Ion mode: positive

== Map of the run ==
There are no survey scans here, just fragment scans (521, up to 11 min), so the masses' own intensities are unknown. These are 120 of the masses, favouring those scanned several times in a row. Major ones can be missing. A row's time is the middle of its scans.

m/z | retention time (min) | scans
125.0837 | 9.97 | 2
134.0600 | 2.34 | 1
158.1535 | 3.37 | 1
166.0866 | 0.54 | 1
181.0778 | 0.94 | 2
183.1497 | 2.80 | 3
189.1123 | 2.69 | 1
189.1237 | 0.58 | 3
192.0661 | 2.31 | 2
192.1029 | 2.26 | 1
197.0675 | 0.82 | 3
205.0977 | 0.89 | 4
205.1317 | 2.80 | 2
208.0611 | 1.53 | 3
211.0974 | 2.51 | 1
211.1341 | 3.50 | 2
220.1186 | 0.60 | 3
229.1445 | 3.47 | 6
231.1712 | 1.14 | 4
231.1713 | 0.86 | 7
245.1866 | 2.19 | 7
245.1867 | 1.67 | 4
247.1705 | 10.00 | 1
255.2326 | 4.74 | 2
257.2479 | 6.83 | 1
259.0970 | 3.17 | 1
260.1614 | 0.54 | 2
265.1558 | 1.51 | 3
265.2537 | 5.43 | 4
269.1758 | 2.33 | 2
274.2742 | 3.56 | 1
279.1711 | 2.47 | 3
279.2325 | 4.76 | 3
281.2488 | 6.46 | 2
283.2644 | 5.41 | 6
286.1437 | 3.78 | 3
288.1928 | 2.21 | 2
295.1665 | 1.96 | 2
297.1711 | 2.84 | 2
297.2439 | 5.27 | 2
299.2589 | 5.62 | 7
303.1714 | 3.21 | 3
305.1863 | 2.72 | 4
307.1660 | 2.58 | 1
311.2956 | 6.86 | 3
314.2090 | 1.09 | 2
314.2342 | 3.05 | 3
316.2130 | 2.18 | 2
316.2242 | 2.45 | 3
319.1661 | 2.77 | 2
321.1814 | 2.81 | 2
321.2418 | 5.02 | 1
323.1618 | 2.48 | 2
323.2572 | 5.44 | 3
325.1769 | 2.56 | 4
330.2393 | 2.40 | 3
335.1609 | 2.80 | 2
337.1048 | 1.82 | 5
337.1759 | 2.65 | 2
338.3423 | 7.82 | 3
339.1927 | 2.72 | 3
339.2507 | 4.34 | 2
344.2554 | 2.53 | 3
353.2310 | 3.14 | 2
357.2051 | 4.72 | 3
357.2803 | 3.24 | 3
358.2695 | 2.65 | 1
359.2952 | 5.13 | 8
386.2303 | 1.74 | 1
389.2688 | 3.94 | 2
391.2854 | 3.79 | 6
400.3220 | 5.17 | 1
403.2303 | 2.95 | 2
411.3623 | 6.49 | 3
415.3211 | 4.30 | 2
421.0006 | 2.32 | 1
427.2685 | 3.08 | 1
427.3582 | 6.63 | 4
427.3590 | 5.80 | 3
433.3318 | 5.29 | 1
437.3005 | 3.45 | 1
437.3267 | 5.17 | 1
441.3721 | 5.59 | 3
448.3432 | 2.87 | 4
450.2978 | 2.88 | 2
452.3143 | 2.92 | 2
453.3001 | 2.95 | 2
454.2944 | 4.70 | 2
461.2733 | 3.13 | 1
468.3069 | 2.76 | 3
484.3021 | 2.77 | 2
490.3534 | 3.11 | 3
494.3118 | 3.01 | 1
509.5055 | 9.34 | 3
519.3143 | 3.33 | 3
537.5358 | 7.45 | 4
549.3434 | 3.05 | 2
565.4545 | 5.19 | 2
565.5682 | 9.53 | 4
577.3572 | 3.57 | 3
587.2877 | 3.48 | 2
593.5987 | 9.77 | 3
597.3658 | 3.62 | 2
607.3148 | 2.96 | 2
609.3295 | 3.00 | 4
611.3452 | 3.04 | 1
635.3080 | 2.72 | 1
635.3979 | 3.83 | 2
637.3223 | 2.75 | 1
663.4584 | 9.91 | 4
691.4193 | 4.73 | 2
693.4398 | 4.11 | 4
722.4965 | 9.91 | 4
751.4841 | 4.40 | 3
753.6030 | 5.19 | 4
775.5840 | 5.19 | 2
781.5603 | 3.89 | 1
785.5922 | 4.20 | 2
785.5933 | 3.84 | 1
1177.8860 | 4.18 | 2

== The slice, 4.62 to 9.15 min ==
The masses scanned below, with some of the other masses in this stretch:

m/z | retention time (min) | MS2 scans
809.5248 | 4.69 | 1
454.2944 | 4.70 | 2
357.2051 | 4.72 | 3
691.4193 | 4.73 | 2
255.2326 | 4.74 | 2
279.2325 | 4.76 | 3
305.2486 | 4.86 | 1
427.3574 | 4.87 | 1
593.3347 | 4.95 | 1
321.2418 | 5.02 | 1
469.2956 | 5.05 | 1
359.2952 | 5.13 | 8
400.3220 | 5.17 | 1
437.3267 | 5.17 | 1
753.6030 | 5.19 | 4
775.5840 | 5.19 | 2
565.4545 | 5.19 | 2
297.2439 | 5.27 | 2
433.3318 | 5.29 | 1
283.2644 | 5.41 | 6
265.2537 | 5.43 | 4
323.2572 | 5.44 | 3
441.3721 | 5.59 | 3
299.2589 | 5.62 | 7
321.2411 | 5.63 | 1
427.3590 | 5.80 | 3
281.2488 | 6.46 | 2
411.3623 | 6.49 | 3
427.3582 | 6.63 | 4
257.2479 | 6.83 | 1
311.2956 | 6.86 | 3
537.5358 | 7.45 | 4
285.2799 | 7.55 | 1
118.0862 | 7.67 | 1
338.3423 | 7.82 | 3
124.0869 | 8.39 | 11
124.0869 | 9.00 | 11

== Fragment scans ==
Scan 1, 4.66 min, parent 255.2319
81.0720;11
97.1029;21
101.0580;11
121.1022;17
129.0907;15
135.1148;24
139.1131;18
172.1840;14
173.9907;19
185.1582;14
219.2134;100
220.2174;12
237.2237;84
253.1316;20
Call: The ion is C16H31O2+.

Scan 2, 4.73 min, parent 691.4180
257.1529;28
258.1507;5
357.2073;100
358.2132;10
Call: Ion formula probably C40H60NaO8+. (p = 0.82). Class: Prenol lipids.
Assigned peaks:
257.1529 = C17H21O2+
357.2073 = C22H29O4+

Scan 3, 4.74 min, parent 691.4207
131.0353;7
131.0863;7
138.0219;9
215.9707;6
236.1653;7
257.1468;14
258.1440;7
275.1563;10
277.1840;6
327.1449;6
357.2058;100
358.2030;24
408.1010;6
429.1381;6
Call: Ion formula probably C40H60NaO8+. A better scan would help confirm this. (p = 0.80).
Assigned peaks:
131.0863 = C10H11+
327.1449 = C16H23O7+
357.2058 = C22H29O4+

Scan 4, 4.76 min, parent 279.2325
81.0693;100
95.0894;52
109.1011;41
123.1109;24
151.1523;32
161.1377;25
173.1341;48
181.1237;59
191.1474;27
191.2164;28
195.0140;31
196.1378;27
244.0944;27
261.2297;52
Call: Small ions: 109.1011 C8H13+, 81.0693 C6H9+.

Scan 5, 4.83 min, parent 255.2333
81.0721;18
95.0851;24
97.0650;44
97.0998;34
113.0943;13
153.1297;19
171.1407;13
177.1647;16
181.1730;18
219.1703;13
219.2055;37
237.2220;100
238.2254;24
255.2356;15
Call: Ion formula probably C16H31O2+.

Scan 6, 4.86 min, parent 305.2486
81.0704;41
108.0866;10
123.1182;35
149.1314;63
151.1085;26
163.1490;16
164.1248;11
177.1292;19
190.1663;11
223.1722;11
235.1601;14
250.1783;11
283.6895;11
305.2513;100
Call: Small ions: 163.1490 C12H19+, 81.0704 C6H9+.

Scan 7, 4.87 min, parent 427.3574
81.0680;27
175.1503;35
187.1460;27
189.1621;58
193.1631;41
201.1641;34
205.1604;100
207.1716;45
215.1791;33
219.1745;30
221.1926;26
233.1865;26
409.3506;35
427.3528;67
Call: Unknown.

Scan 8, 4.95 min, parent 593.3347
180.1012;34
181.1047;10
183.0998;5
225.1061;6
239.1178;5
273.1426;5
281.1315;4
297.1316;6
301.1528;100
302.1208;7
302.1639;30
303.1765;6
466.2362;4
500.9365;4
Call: Likely formula C33H44N4O6 ([M+H]+, ion C33H45N4O6+). (p = 0.84). Class: Tetrapyrroles and derivatives.
Assigned peaks:
180.1012 = C10H14NO2+
239.1178 = C15H15N2O+
273.1426 = C12H21N2O5+
281.1315 = C22H17+
301.1528 = C17H21N2O3+
302.1639 = C20H20N3+

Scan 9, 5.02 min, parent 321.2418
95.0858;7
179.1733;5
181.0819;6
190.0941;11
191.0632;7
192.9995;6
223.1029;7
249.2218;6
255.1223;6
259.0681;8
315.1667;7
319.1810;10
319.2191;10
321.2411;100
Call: Ion formula probably C18H34NaO3+. Another ion of the same compound would help confirm this.

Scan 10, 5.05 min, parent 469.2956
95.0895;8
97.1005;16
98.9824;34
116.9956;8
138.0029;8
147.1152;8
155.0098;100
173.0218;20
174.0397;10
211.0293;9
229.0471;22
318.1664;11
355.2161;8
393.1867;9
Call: Ion formula probably C22H46O8P+. A better scan would help confirm this. (p = 0.54).
Assigned peaks:
97.1005 = C7H13+
155.0098 = C3H8O5P+
173.0218 = C3H10O6P+
229.0471 = C6H14O7P+

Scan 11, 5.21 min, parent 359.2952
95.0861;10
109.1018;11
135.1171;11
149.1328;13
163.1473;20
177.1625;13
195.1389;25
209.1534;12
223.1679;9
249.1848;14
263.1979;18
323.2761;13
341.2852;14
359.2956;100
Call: The ion is C24H39O2+. (p = 1.00). Class: Steroids and steroid derivatives. May be an in-source fragment.
Assigned peaks:
95.0861 = C7H11+
109.1018 = C8H13+
135.1171 = C10H15+
149.1328 = C11H17+
163.1473 = C12H19+ loss of C12H20O2
177.1625 = C13H21+ loss of C11H18O2
195.1389 = C12H19O2+ loss of C12H20
209.1534 = C13H21O2+ loss of C11H18
223.1679 = C14H23O2+ loss of C10H16
249.1848 = C16H25O2+ loss of C8H14
341.2852 = C24H37O+ loss of H2O
359.2956 = precursor

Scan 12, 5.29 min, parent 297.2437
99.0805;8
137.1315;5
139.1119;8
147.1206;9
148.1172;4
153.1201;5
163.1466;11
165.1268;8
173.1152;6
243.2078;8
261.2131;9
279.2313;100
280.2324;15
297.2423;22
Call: Likely formula C18H32O3 ([M+H]+, ion C18H33O3+). (p = 0.90).
Assigned peaks:
99.0805 = C6H11O+ loss of C12H22O2
137.1315 = C10H17+ loss of C8H16O3
139.1119 = C9H15O+ loss of C9H18O2
165.1268 = C11H17O+ loss of C7H16O2
279.2313 = C18H31O2+ loss of H2O
297.2423 = precursor

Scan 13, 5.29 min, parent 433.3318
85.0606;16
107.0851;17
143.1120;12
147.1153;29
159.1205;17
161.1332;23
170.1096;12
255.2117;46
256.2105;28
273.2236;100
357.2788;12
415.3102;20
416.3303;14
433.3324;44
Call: The ion is C27H45O4+.

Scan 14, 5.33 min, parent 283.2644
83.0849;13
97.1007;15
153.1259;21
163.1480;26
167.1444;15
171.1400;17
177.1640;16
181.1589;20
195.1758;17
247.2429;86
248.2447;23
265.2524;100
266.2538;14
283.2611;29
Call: The ion is C18H35O2+. (p = 1.00).
Assigned peaks:
83.0849 = C6H11+
97.1007 = C7H13+ loss of C11H22O2
181.1589 = C12H21O+ loss of C6H14O
247.2429 = C18H31+ loss of 2 H2O
265.2524 = C18H33O+ loss of H2O
283.2611 = precursor

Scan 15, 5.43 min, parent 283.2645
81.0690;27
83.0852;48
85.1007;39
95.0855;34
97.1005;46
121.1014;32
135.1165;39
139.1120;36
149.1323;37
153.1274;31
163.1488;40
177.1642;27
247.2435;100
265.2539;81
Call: The ion is C18H35O2+. (p = 1.00).
Assigned peaks:
81.0690 = C6H9+
83.0852 = C6H11+
85.1007 = C6H13+ loss of C12H22O2
95.0855 = C7H11+ loss of C11H24O2
97.1005 = C7H13+ loss of C11H22O2
121.1014 = C9H13+
135.1165 = C10H15+
139.1120 = C9H15O+ loss of C9H20O
149.1323 = C11H17+
153.1274 = C10H17O+ loss of C8H18O
247.2435 = C18H31+ loss of 2 H2O
265.2539 = C18H33O+ loss of H2O

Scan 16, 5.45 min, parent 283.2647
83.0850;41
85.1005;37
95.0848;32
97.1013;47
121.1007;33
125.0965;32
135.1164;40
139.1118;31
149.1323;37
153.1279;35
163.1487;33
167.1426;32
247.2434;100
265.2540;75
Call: The ion is C18H35O2+. (p = 1.00).
Assigned peaks:
83.0850 = C6H11+
85.1005 = C6H13+ loss of C12H22O2
95.0848 = C7H11+ loss of C11H24O2
97.1013 = C7H13+ loss of C11H22O2
121.1007 = C9H13+
125.0965 = C8H13O+ loss of C10H22O
135.1164 = C10H15+
139.1118 = C9H15O+ loss of C9H20O
149.1323 = C11H17+
153.1279 = C10H17O+ loss of C8H18O
167.1426 = C11H19O+ loss of C7H16O
247.2434 = C18H31+ loss of 2 H2O
265.2540 = C18H33O+ loss of H2O

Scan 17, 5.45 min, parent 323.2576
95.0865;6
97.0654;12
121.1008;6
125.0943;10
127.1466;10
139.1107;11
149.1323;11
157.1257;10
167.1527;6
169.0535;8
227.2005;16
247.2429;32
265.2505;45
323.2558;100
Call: The ion is C20H35O3+. (p = 0.92).
Structure candidates for C20H34O3 [M+H]+, most likely first:
oxiren-2-yl (Z)-octadec-9-enoate, CCCCCCCCC=CCCCCCCCC(=O)OC1=CO1 0.21
something else 0.79
Assigned peaks:
95.0865 = C7H11+
97.0654 = C6H9O+
121.1008 = C9H13+
139.1107 = C9H15O+ loss of C11H20O2
149.1323 = C11H17+ loss of C9H18O3
227.2005 = C14H27O2+ loss of C6H8O
247.2429 = C18H31+ loss of C2H4O3
265.2505 = C18H33O+ loss of C2H2O2
323.2558 = precursor

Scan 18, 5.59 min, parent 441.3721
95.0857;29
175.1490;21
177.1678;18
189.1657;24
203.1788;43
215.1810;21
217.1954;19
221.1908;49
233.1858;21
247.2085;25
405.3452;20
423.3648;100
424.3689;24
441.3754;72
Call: The ion is C30H49O2+. A better scan would help confirm this.

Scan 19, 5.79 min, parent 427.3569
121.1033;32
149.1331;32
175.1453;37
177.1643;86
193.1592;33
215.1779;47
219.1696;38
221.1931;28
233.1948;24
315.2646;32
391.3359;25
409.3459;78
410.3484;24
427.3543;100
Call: The ion is C29H47O2+. Much of the strong signal is not assigned to this ion.

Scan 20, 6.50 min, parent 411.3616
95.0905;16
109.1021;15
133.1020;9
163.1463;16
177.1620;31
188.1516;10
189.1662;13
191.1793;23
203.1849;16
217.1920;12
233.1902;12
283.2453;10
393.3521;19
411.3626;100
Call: The ion is C29H47O+.

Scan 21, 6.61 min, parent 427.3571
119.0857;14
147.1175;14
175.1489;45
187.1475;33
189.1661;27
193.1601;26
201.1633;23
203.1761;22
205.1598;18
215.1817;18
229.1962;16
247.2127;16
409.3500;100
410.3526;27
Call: The ion is C29H47O2+.

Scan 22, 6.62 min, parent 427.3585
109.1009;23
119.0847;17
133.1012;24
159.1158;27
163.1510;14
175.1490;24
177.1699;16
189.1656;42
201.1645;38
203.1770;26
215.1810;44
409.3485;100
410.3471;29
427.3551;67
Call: The ion is C29H47O2+. (p = 0.94).
Assigned peaks:
109.1009 = C8H13+
119.0847 = C9H11+
133.1012 = C10H13+
159.1158 = C12H15+
175.1490 = C13H19+
201.1645 = C15H21+
409.3485 = C29H45O+ loss of H2O
427.3551 = precursor

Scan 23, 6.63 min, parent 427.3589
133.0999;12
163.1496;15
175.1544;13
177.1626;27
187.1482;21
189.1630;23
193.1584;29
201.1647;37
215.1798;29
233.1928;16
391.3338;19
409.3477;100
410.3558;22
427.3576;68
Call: The ion is C29H47O2+. (p = 1.00).
Assigned peaks:
177.1626 = C13H21+
187.1482 = C14H19+
189.1630 = C14H21+
193.1584 = C13H21O+
201.1647 = C15H21+
215.1798 = C16H23+
391.3338 = C29H43+ loss of 2 H2O
409.3477 = C29H45O+ loss of H2O
410.3558 = C29H46O+•
427.3576 = precursor

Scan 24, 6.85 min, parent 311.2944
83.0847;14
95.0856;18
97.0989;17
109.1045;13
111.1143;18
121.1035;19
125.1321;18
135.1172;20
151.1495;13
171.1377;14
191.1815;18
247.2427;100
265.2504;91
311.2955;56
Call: The ion is C20H39O2+. A better scan would help confirm this.

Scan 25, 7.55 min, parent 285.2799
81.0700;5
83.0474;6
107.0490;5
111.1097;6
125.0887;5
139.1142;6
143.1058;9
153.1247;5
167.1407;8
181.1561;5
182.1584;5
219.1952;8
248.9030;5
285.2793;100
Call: Ion formula probably C18H37O2+. A better scan would help confirm this.

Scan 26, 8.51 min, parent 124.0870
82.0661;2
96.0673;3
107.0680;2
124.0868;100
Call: Likely formula C6H9N3 ([M+H]+, ion C6H10N3+). (p = 0.93).
Structure candidates for C6H9N3 [M+H]+, most likely first:
2-amino-4,6-dimethylpyrimidine, Cc1cc(C)nc(N)n1 0.35
2,3,4,5-tetrahydropyridin-6-ylcyanamide, N#CNC1=NCCCC1 0.03
something else 0.62
Assigned peaks:
82.0661 = C5H8N+ loss of CH2N2
124.0868 = precursor

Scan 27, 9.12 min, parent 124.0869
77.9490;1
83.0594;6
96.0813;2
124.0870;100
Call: The ion is C6H10N3+. (p = 0.98).
Assigned peaks:
83.0594 = C4H7N2+ loss of C2H3N
124.0870 = precursor

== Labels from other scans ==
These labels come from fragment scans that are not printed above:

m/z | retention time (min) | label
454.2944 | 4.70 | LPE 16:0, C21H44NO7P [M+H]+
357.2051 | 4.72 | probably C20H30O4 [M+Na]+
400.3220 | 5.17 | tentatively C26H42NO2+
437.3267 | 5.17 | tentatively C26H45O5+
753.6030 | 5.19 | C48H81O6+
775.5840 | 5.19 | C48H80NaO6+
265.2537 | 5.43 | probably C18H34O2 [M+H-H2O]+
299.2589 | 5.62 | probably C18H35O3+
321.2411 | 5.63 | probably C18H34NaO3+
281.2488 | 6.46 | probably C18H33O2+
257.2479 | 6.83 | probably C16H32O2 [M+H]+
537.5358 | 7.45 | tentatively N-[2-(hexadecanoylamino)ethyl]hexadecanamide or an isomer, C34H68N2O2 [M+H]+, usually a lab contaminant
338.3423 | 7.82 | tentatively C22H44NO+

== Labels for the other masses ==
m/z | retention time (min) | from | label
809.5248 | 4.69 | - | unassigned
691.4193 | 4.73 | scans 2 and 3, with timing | probably [2M+Na]+ of the molecule that gives 357.2051 (C20H30O4)
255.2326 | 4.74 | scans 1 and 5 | probably C16H31O2+
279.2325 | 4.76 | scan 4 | unassigned
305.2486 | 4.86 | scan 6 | unassigned
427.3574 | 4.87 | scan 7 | unassigned
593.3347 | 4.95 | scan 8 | probably C33H44N4O6 [M+H]+
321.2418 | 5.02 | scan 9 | tentatively C18H34NaO3+
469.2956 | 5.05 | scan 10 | tentatively C22H46O8P+
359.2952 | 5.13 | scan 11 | C24H39O2+
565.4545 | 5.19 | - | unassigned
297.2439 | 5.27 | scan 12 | probably C18H32O3 [M+H]+
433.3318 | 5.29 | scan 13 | probably C27H45O4+
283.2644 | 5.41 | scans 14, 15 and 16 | C18H35O2+
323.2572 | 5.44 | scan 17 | C20H35O3+
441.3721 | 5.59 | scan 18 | probably C30H49O2+
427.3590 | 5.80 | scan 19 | probably C29H47O2+ (the spectrum may be mixed)
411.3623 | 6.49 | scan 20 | probably C29H47O+
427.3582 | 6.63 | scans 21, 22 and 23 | probably C29H47O2+
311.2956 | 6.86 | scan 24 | probably C20H39O2+
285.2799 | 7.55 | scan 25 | tentatively C18H37O2+
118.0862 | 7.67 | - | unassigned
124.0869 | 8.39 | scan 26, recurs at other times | probably C6H9N3 [M+H]+ (perhaps background, or a peak's tail)
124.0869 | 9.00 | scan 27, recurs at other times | C6H10N3+ (perhaps background, or a peak's tail)

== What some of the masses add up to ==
- At 4.72 min, 2 masses probably come from one molecule, C20H30O4: 357.2051 [M+Na]+ and 691.4193 [2M+Na]+.